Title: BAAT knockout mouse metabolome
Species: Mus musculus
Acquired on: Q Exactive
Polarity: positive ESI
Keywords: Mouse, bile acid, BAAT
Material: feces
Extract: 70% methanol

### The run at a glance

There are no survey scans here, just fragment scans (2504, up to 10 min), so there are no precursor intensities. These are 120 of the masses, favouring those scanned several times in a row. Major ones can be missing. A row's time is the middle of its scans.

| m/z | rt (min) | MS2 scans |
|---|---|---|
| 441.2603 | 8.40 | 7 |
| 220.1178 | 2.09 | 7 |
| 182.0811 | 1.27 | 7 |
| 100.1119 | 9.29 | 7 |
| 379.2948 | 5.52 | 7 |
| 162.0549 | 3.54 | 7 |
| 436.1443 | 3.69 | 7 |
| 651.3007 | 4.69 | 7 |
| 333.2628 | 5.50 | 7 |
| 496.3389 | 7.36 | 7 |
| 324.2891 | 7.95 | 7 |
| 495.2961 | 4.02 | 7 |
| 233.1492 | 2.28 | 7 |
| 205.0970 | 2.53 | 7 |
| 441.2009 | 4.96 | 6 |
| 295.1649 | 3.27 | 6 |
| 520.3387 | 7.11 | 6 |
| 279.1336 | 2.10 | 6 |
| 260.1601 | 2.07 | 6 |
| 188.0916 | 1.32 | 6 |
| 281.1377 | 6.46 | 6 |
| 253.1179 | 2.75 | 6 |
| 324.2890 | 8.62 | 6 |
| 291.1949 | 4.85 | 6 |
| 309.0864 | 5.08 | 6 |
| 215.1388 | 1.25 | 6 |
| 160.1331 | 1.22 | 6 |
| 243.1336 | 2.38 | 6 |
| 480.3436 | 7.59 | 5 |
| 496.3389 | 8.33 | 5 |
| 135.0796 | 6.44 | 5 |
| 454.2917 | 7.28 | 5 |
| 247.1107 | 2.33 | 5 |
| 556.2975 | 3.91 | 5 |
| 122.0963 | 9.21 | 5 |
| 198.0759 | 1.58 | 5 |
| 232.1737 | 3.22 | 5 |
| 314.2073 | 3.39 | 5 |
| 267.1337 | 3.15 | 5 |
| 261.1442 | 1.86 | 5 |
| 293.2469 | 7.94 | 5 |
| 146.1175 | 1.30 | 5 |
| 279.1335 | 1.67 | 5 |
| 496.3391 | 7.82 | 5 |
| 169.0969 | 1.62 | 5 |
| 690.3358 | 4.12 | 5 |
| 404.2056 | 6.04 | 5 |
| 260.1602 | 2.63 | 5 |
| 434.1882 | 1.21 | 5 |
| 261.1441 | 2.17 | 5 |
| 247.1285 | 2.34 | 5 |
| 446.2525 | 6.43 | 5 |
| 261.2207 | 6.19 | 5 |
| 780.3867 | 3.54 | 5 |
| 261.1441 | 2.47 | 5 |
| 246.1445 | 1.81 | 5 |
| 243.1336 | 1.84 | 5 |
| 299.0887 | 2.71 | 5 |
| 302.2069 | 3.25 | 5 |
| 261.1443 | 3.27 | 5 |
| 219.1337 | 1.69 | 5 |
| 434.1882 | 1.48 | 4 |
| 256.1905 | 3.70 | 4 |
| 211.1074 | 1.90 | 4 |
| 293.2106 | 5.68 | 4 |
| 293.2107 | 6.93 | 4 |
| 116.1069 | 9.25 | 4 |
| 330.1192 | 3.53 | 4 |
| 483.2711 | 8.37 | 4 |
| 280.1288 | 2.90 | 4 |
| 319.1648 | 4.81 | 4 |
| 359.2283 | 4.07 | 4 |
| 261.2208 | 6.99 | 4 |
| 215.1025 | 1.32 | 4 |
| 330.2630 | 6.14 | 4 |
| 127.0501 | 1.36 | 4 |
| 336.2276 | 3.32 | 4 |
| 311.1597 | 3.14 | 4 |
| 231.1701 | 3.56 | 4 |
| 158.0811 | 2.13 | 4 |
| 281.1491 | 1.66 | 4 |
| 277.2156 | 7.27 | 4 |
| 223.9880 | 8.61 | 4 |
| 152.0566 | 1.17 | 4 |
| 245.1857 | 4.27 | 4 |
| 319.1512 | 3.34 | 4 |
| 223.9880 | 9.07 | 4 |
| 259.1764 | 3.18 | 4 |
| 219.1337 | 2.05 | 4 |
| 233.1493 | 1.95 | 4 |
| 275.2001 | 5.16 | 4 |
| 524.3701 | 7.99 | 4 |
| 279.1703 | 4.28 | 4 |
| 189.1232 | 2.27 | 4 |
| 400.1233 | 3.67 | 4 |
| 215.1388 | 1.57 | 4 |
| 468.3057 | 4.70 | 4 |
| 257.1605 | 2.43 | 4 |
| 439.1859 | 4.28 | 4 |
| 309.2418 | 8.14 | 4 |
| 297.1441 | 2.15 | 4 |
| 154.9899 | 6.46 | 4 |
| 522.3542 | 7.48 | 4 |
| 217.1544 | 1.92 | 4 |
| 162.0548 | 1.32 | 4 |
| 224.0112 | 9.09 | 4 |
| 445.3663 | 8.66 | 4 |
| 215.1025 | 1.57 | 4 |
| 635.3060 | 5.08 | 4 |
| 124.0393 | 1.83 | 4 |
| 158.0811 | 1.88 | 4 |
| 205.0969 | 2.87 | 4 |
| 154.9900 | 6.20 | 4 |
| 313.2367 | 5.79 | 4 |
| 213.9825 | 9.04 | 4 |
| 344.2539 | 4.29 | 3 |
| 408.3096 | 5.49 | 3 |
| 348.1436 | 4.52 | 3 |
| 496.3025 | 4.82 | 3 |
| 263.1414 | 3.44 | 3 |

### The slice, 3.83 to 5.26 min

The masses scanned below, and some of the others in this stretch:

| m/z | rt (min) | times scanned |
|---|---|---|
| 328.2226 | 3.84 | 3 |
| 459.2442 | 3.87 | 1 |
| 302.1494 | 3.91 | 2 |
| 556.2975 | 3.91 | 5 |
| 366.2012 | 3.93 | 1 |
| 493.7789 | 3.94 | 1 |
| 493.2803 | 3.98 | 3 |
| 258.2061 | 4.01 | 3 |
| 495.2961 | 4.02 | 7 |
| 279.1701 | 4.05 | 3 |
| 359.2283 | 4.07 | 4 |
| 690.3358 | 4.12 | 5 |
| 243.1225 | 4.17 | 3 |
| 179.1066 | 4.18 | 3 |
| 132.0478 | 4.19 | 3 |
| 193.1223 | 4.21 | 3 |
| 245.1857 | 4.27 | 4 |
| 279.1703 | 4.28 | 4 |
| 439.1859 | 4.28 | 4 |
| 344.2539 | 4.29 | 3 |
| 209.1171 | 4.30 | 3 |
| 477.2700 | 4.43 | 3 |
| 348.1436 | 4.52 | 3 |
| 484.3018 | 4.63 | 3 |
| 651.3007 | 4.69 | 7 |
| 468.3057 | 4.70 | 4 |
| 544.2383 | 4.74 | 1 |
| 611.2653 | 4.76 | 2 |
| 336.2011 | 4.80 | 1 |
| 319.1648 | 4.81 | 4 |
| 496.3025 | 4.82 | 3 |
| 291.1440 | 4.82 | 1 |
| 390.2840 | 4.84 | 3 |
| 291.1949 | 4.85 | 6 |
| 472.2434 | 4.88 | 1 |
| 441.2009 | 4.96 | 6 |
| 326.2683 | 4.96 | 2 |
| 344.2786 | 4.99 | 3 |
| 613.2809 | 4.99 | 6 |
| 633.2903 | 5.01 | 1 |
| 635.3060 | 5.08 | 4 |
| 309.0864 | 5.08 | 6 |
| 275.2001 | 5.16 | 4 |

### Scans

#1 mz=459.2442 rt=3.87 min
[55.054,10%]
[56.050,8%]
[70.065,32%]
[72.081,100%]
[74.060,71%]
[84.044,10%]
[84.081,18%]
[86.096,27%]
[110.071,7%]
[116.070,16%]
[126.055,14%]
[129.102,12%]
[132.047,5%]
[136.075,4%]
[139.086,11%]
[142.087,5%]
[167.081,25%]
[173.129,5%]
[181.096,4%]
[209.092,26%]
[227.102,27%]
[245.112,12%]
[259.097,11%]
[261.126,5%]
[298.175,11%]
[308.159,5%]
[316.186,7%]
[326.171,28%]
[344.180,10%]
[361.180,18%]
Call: C20H35N4O8+; most likely C20H34N4O8 as [M+H]+. No structure assigned.
Candidates for C20H34N4O8 [M+H]+, with the chance of each: CC(=O)NC(C(=O)NC(C(=O)NC(C(=O)N1CCCC1C(=O)O)C(C)C)C(C)O)C(C)O (in silico), p=0.19; not listed, p=0.81
Fragment ions: 344.180 C15H26N3O6+; 326.171 C15H24N3O5+; 316.186 C14H26N3O5+; 308.159 C15H22N3O4+; 298.175 C14H24N3O4+; 245.112 C10H17N2O5+; 227.102 C10H15N2O4+; 209.092 C10H13N2O3+; 181.096 C9H13N2O2+; 173.129 C8H17N2O2+; 167.081 C8H11N2O2+; 142.087 C7H12NO2+; 139.086 C7H11N2O+; 136.075 C8H10NO+; 129.102 C6H13N2O+; 126.055 C6H8NO2+; 116.070 C5H10NO2+; 110.071 C5H8N3+; 86.096 C5H12N+; 84.081 C5H10N+; 84.044 C4H6NO+; 74.060 C3H8NO+; 72.081 C4H10N+; 70.065 C4H8N+; 56.050 C3H6N+; 55.054 C4H7+

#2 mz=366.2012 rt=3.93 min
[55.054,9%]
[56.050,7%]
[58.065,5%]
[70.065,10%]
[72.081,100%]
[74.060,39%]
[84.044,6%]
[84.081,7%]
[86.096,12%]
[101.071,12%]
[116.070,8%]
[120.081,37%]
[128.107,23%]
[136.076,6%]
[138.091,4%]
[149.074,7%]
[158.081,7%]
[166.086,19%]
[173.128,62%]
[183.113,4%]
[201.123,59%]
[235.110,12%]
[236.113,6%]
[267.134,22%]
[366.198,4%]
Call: C18H28N3O5+; most likely C18H27N3O5 as [M+H]+. No structure assigned.
Candidates for C18H27N3O5 [M+H]+, with the chance of each: Val-Thr-Phe, CC(C)C(N)C(=O)NC(C(=O)NC(Cc1ccccc1)C(=O)O)C(C)O, p=0.26; Thr-Val-Phe, CC(C)C(NC(=O)C(N)C(C)O)C(=O)NC(Cc1ccccc1)C(=O)O, p=0.08; not listed, p=0.66
Fragment ions: 366.198 C18H28N3O5+ precursor; 267.134 C13H19N2O4+; 201.123 C9H17N2O3+; 183.113 C9H15N2O2+; 173.128 C8H17N2O2+; 166.086 C9H12NO2+; 158.081 C7H12NO3+; 138.091 C8H12NO+; 136.076 C8H10NO+; 128.107 C7H14NO+; 120.081 C8H10N+; 116.070 C5H10NO2+; 101.071 C4H9N2O+; 86.096 C5H12N+; 84.081 C5H10N+; 84.044 C4H6NO+; 74.060 C3H8NO+; 72.081 C4H10N+; 70.065 C4H8N+; 58.065 C3H8N+; 56.050 C3H6N+; 55.054 C4H7+

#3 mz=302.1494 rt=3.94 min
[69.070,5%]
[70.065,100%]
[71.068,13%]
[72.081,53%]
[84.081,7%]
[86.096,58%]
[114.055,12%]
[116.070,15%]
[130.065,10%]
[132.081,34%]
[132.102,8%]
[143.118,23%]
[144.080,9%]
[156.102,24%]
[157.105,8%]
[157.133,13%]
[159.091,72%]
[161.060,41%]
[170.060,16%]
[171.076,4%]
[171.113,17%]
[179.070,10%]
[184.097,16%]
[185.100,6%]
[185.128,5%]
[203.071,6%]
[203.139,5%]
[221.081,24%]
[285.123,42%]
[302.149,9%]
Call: [M+H]+ of C16H19N3O3; probably trp-pro, NC(Cc1c[nH]c2ccccc12)C(=O)N1CCCC1C(=O)O or a near isomer. Class: Carboxylic acids and derivatives.
Fragment ions: 302.149 C16H20N3O3+ precursor; 285.123 C16H17N2O3+; 203.071 C12H11O3+; 184.097 C9H14NO3+; 179.070 C10H11O3+; 171.113 C8H15N2O2+; 171.076 C7H11N2O3+; 170.060 C11H8NO+; 161.060 C10H9O2+; 159.091 C10H11N2+; 156.102 C8H14NO2+; 144.080 C10H10N+; 143.118 C7H15N2O+; 132.102 C6H14NO2+; 132.081 C9H10N+; 130.065 C9H8N+; 116.070 C5H10NO2+; 114.055 C5H8NO2+; 86.096 C5H12N+; 84.081 C5H10N+; 72.081 C4H10N+; 70.065 C4H8N+; 69.070 C5H9+

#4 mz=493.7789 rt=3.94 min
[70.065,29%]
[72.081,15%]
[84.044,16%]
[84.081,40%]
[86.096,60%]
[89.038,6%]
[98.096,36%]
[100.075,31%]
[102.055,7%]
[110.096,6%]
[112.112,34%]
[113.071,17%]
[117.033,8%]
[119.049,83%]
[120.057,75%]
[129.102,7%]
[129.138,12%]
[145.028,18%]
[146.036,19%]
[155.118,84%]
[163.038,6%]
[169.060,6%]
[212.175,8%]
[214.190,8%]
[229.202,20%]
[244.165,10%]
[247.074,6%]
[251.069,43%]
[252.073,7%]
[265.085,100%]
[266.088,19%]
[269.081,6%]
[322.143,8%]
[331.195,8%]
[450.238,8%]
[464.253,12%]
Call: By mass alone: 169.060 C7H9N2O3+, 155.118 C8H15N2O+, 129.138 C7H17N2+, 129.102 C6H13N2O+, 113.071 C5H9N2O+, 112.112 C7H14N+, 110.096 C7H12N+, 102.055 C4H8NO2+, 100.075 C5H10NO+, 98.096 C6H12N+, 89.038 C7H5+, 86.096 C5H12N+, 84.081 C5H10N+, 84.044 C4H6NO+, 72.081 C4H10N+, 70.065 C4H8N+. No formula scored well. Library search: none.

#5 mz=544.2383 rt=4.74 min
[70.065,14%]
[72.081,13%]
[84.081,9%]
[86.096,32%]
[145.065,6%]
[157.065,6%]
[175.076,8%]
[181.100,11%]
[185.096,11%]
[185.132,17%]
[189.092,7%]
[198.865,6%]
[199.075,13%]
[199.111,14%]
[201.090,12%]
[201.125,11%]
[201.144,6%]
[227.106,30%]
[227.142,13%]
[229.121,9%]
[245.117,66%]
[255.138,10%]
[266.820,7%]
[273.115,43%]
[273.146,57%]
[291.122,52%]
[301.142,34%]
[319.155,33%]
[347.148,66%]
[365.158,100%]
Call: Ion formula C25H38NO12+; adduct and structure open.
Fragment ions: 365.158 C19H25O7+; 347.148 C19H23O6+; 319.155 C18H23O5+; 301.142 C18H21O4+; 291.122 C16H19O5+; 273.115 C19H15NO+•; 255.138 C17H19O2+; 245.117 C15H17O3+; 229.121 C15H17O2+; 227.142 C16H19O+; 227.106 C15H15O2+; 201.090 C13H13O2+; 199.111 C14H15O+; 199.075 C13H11O2+; 189.092 C12H13O2+; 185.132 C14H17+; 185.096 C13H13O+; 181.100 C14H13+; 175.076 C11H11O2+; 157.065 C11H9O+; 145.065 C10H9O+

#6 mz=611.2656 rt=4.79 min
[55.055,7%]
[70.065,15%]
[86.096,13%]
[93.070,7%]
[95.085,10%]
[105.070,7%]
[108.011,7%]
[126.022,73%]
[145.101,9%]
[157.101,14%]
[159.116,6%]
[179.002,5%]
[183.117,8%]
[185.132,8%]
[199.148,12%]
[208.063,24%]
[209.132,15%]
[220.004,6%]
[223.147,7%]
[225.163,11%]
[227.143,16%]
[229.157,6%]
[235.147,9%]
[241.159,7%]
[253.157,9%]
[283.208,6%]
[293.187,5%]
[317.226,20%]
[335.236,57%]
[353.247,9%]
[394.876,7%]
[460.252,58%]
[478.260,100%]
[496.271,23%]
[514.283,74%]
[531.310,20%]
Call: C26H47N2O10S2+; most likely C26H43NO10S2 as [M+NH4]+. No structure assigned.
Candidates for C26H43NO10S2 [M+NH4]+, with the chance of each: CC(CCC(=O)NCCS(=O)(=O)O)C1CCC2C3C(=O)CC4CC(OS(=O)(=O)O)CCC4(C)C3CC(O)C12C (in silico), p=0.06; CC(CCC(=O)NCCS(=O)(=O)O)C1CCC2C3C(OS(=O)(=O)O)CC4CC(=O)CCC4(C)C3CC(O)C12C (in silico), p=0.04; not listed, p=0.90
Fragment ions: 531.310 C26H47N2O7S+; 514.283 C26H44NO7S+; 283.208 C17H31OS+; 253.157 C10H25N2O3S+; 241.159 C17H21O+; 227.143 C16H19O+; 225.163 C17H21+; 208.063 C7H14NO4S+; 199.148 C15H19+; 185.132 C14H17+; 183.117 C14H15+; 159.116 C12H15+; 157.101 C12H13+; 145.101 C11H13+; 126.022 C2H8NO3S+; 108.011 C2H6NO2S+; 105.070 C8H9+; 95.085 C7H11+; 93.070 C7H9+; 86.096 C5H12N+; 70.065 C4H8N+; 55.055 C4H7+

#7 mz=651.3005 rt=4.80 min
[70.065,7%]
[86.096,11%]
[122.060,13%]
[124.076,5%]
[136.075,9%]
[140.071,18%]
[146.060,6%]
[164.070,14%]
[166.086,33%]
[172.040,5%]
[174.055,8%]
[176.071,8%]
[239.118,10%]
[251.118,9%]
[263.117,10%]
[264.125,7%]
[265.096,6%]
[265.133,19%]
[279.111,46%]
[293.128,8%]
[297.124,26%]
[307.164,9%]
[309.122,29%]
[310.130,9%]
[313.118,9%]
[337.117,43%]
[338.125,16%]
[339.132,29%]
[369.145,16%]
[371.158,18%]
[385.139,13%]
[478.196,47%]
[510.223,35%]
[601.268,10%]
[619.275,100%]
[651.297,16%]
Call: C34H43N4O9+; most likely C34H42N4O9 as [M+H]+. No structure assigned.
Candidates for C34H42N4O9 [M+H]+, with the chance of each: COC(=O)C1C(=O)c2c([nH]c(CC3NC(=O)C(C)=C3CCO)c2C)C1c1[nH]c(CC2NC(=O)C(CCO)=C2C)c(C)c1CCC(=O)O (in silico), p=0.06; COC(=O)C1C(=O)c2c([nH]c(Cc3[nH]c(C=O)c(C)c3CCO)c2C)C1c1[nH]c(CC2NC(=O)C(CO)C2C)c(C)c1CCC(=O)O (in silico), p=0.04; not listed, p=0.90
Fragment ions: 651.297 C34H43N4O9+ precursor; 619.275 C33H39N4O8+; 510.223 C27H32N3O7+; 478.196 C26H28N3O6+; 385.139 C20H21N2O6+; 371.158 C20H23N2O5+; 369.145 C20H21N2O5+; 339.132 C19H19N2O4+; 338.125 C19H18N2O4+•; 337.117 C19H17N2O4+; 313.118 C17H17N2O4+; 309.122 C18H17N2O3+; 297.124 C17H17N2O3+; 293.128 C18H17N2O2+; 265.133 C17H17N2O+; 263.117 C17H15N2O+; 251.118 C16H15N2O+; 239.118 C15H15N2O+; 176.071 C10H10NO2+; 174.055 C10H8NO2+; 172.040 C10H6NO2+; 166.086 C9H12NO2+; 164.070 C9H10NO2+; 146.060 C9H8NO+; 140.071 C7H10NO2+; 136.075 C8H10NO+; 124.076 C7H10NO+; 122.060 C7H8NO+; 86.096 C5H12N+; 70.065 C4H8N+

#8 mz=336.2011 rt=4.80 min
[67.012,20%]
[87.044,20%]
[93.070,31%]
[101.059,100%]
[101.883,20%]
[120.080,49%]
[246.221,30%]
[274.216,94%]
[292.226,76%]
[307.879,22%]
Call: By mass alone: 120.080 C8H10N+, 101.059 C5H9O2+, 93.070 C7H9+, 87.044 C4H7O2+. No formula scored well. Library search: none.

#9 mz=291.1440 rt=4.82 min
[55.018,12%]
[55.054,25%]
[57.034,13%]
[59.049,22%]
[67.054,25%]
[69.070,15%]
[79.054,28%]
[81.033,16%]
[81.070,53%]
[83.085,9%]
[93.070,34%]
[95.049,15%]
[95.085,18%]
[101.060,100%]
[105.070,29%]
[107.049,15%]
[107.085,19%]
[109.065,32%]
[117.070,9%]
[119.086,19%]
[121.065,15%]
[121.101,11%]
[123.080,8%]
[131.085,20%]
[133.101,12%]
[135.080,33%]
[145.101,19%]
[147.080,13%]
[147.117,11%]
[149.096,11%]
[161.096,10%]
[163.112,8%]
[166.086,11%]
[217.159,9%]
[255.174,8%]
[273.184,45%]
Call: By mass alone: 166.086 C9H12NO2+, 123.080 C8H11O+, 121.101 C9H13+, 109.065 C7H9O+, 107.085 C8H11+, 101.060 C5H9O2+, 95.085 C7H11+, 95.049 C6H7O+, 93.070 C7H9+, 83.085 C6H11+, 81.070 C6H9+, 81.033 C5H5O+, 79.054 C6H7+, 69.070 C5H9+, 67.054 C5H7+, 59.049 C3H7O+, 57.034 C3H5O+, 55.054 C4H7+, 55.018 C3H3O+. No formula scored well. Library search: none.

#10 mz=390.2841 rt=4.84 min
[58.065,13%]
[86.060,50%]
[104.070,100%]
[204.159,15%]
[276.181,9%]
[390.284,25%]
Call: Ion formula probably C20H40NO6+. A better scan would help confirm this.
Fragment ions: 390.284 C20H40NO6+ precursor; 276.181 C13H26NO5+; 204.159 C10H22NO3+; 104.070 C4H10NO2+; 86.060 C4H8NO+; 58.065 C3H8N+

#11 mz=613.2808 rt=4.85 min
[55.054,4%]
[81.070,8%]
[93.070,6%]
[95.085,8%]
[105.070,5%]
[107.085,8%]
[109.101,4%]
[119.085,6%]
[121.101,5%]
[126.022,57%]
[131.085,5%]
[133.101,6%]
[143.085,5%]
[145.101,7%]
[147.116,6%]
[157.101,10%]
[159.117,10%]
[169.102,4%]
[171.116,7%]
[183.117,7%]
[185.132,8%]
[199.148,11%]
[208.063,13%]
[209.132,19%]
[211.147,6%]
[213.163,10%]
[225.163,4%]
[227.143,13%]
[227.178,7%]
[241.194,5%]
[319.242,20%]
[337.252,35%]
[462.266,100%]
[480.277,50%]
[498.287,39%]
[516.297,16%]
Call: Ion formula C26H49N2O10S2+; adduct and structure open.
Fragment ions: 516.297 C26H46NO7S+; 241.194 C18H25+; 227.178 C17H23+; 227.143 C16H19O+; 225.163 C17H21+; 213.163 C16H21+; 211.147 C16H19+; 208.063 C7H14NO4S+; 199.148 C15H19+; 185.132 C14H17+; 183.117 C14H15+; 171.116 C13H15+; 169.102 C13H13+; 159.117 C12H15+; 157.101 C12H13+; 147.116 C11H15+; 145.101 C11H13+; 143.085 C11H11+; 133.101 C10H13+; 131.085 C10H11+; 126.022 C2H8NO3S+; 121.101 C9H13+; 119.085 C9H11+; 109.101 C8H13+; 107.085 C8H11+; 105.070 C8H9+; 95.085 C7H11+; 93.070 C7H9+; 81.070 C6H9+; 55.054 C4H7+

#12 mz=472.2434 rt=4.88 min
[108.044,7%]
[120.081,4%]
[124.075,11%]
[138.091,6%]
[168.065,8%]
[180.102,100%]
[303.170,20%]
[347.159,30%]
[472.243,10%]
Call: Ion formula probably C25H34N3O6+. This ion alone may not settle the call.
Fragment ions: 472.243 C25H34N3O6+ precursor; 347.159 C18H23N2O5+; 303.170 C17H23N2O3+; 180.102 C10H14NO2+; 168.065 C8H10NO3+; 138.091 C8H12NO+; 124.075 C7H10NO+; 120.081 C8H10N+; 108.044 C6H6NO+

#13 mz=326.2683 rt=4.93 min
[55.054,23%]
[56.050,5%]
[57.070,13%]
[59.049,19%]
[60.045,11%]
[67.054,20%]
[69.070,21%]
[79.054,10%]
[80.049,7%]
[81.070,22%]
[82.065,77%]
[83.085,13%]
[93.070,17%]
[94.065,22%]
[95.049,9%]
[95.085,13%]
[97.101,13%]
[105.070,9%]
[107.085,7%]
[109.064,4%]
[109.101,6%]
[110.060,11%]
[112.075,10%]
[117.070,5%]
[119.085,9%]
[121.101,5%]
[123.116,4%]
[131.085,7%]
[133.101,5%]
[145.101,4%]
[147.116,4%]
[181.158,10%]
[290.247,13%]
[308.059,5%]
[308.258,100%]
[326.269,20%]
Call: A weak lead: SPB 19:3;O3, C19H35NO3, [M+H]+.
Fragment ions: 326.269 C19H36NO3+ precursor; 308.258 C19H34NO2+; 290.247 C19H32NO+; 181.158 C12H21O+; 147.116 C11H15+; 145.101 C11H13+; 133.101 C10H13+; 131.085 C10H11+; 123.116 C9H15+; 121.101 C9H13+; 119.085 C9H11+; 117.070 C9H9+; 112.075 C6H10NO+; 110.060 C6H8NO+; 109.101 C8H13+; 109.064 C7H9O+; 107.085 C8H11+; 105.070 C8H9+; 97.101 C7H13+; 95.085 C7H11+; 95.049 C6H7O+; 94.065 C6H8N+; 93.070 C7H9+; 83.085 C6H11+; 82.065 C5H8N+; 81.070 C6H9+; 80.049 C5H6N+; 79.054 C6H7+; 69.070 C5H9+; 67.054 C5H7+; 60.045 C2H6NO+; 59.049 C3H7O+; 57.070 C4H9+; 56.050 C3H6N+; 55.054 C4H7+

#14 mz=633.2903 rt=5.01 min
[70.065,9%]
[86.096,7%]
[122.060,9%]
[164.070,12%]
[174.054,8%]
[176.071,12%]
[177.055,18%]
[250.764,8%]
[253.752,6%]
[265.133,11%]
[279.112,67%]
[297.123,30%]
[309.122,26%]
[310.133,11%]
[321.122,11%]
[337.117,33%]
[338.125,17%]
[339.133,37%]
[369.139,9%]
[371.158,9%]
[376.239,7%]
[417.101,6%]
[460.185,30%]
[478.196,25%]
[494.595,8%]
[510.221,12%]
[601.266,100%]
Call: C34H41N4O8+; most likely C34H40N4O8 as [M+H]+. No structure assigned. Class: Tetrapyrroles and derivatives.
Candidates for C34H40N4O8 [M+H]+, with the chance of each: C=CC1=C(C)C(Cc2[nH]c(C3c4[nH]c(CC5NC(=O)C(C)=C5CCO)c(C)c4C(=O)C3C(=O)OC)c(CCC(=O)O)c2C)NC1=O, p=0.45; COC(=O)C1C(=O)c2c([nH]c(Cc3[nH]c(C=O)c(C)c3CCO)c2C)C1c1[nH]c(CC2NC(=O)C(C)=C2C)c(C)c1CCC(=O)O (in silico), p=0.03; not listed, p=0.52
Fragment ions: 601.266 C33H37N4O7+; 510.221 C27H32N3O7+; 478.196 C26H28N3O6+; 460.185 C26H26N3O5+; 376.239 C24H30N3O+; 369.139 C15H21N4O7+; 339.133 C19H19N2O4+; 338.125 C19H18N2O4+•; 337.117 C19H17N2O4+; 321.122 C19H17N2O3+; 310.133 C21H16N3+; 309.122 C18H17N2O3+; 297.123 C17H17N2O3+; 279.112 C17H15N2O2+; 265.133 C17H17N2O+; 177.055 C10H9O3+; 176.071 C10H10NO2+; 174.054 C10H8NO2+; 164.070 C9H10NO2+; 122.060 C7H8NO+; 86.096 C5H12N+; 70.065 C4H8N+

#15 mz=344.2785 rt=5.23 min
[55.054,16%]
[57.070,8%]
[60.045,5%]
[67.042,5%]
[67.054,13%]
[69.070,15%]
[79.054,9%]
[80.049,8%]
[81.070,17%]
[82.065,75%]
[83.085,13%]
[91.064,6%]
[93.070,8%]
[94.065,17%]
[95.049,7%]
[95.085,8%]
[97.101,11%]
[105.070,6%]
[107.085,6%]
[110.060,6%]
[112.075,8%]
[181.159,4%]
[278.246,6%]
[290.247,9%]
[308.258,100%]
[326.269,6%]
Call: Ion formula C19H38NO4+; adduct and structure open.
Fragment ions: 326.269 C19H36NO3+; 308.258 C19H34NO2+; 290.247 C19H32NO+; 181.159 C12H21O+; 112.075 C6H10NO+; 110.060 C6H8NO+; 107.085 C8H11+; 105.070 C8H9+; 97.101 C7H13+; 95.085 C7H11+; 95.049 C6H7O+; 94.065 C6H8N+; 93.070 C7H9+; 83.085 C6H11+; 82.065 C5H8N+; 81.070 C6H9+; 80.049 C5H6N+; 79.054 C6H7+; 69.070 C5H9+; 67.054 C5H7+; 60.045 C2H6NO+; 57.070 C4H9+; 55.054 C4H7+

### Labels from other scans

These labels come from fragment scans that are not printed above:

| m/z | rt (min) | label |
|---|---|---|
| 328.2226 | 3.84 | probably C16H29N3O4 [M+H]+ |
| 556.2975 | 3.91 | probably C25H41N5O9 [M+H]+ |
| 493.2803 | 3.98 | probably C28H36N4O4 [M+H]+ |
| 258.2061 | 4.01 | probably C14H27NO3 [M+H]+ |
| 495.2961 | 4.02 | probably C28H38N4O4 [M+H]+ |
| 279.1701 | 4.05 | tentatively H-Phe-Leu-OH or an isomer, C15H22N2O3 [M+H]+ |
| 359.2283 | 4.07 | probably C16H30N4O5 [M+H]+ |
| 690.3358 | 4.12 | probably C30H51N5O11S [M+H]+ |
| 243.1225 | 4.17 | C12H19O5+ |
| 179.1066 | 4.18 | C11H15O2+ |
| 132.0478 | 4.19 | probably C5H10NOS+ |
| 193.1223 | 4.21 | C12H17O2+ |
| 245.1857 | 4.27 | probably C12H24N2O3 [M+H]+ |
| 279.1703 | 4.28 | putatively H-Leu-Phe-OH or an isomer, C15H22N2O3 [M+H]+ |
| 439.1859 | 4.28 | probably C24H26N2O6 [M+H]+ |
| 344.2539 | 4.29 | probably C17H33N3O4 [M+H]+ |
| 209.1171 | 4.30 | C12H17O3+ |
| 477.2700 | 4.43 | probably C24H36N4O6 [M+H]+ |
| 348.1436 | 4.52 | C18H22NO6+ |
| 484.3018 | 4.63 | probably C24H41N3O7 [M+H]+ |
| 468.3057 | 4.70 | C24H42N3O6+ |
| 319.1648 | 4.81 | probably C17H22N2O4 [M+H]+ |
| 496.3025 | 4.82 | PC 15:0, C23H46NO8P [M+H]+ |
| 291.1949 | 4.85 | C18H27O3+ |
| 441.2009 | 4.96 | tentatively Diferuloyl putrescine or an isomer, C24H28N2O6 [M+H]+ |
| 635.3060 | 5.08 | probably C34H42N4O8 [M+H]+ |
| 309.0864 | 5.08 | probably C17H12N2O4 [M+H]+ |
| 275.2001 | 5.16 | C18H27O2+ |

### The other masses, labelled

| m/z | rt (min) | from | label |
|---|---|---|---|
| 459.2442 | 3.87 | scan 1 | probably C20H34N4O8 [M+H]+ |
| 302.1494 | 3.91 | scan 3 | likely trp-pro or an isomer, C16H19N3O3 [M+H]+ |
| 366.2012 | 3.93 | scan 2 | probably C18H27N3O5 [M+H]+ |
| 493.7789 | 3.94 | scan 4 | unknown |
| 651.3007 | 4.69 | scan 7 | probably C34H42N4O9 [M+H]+ |
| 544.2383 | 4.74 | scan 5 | C25H38NO12+ |
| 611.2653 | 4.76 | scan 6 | probably C26H43NO10S2 [M+NH4]+ |
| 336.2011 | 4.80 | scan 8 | unknown |
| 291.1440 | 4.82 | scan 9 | unknown |
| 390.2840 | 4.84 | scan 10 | tentatively C20H40NO6+ |
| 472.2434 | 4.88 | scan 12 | tentatively C25H34N3O6+ |
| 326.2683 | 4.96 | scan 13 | tentatively SPB 19:3;O3, C19H35NO3 [M+H]+ |
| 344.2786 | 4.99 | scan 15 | C19H38NO4+ |
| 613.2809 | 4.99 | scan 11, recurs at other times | C26H49N2O10S2+ (perhaps background, or a peak's tail) |
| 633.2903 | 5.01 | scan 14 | probably C34H40N4O8 [M+H]+ |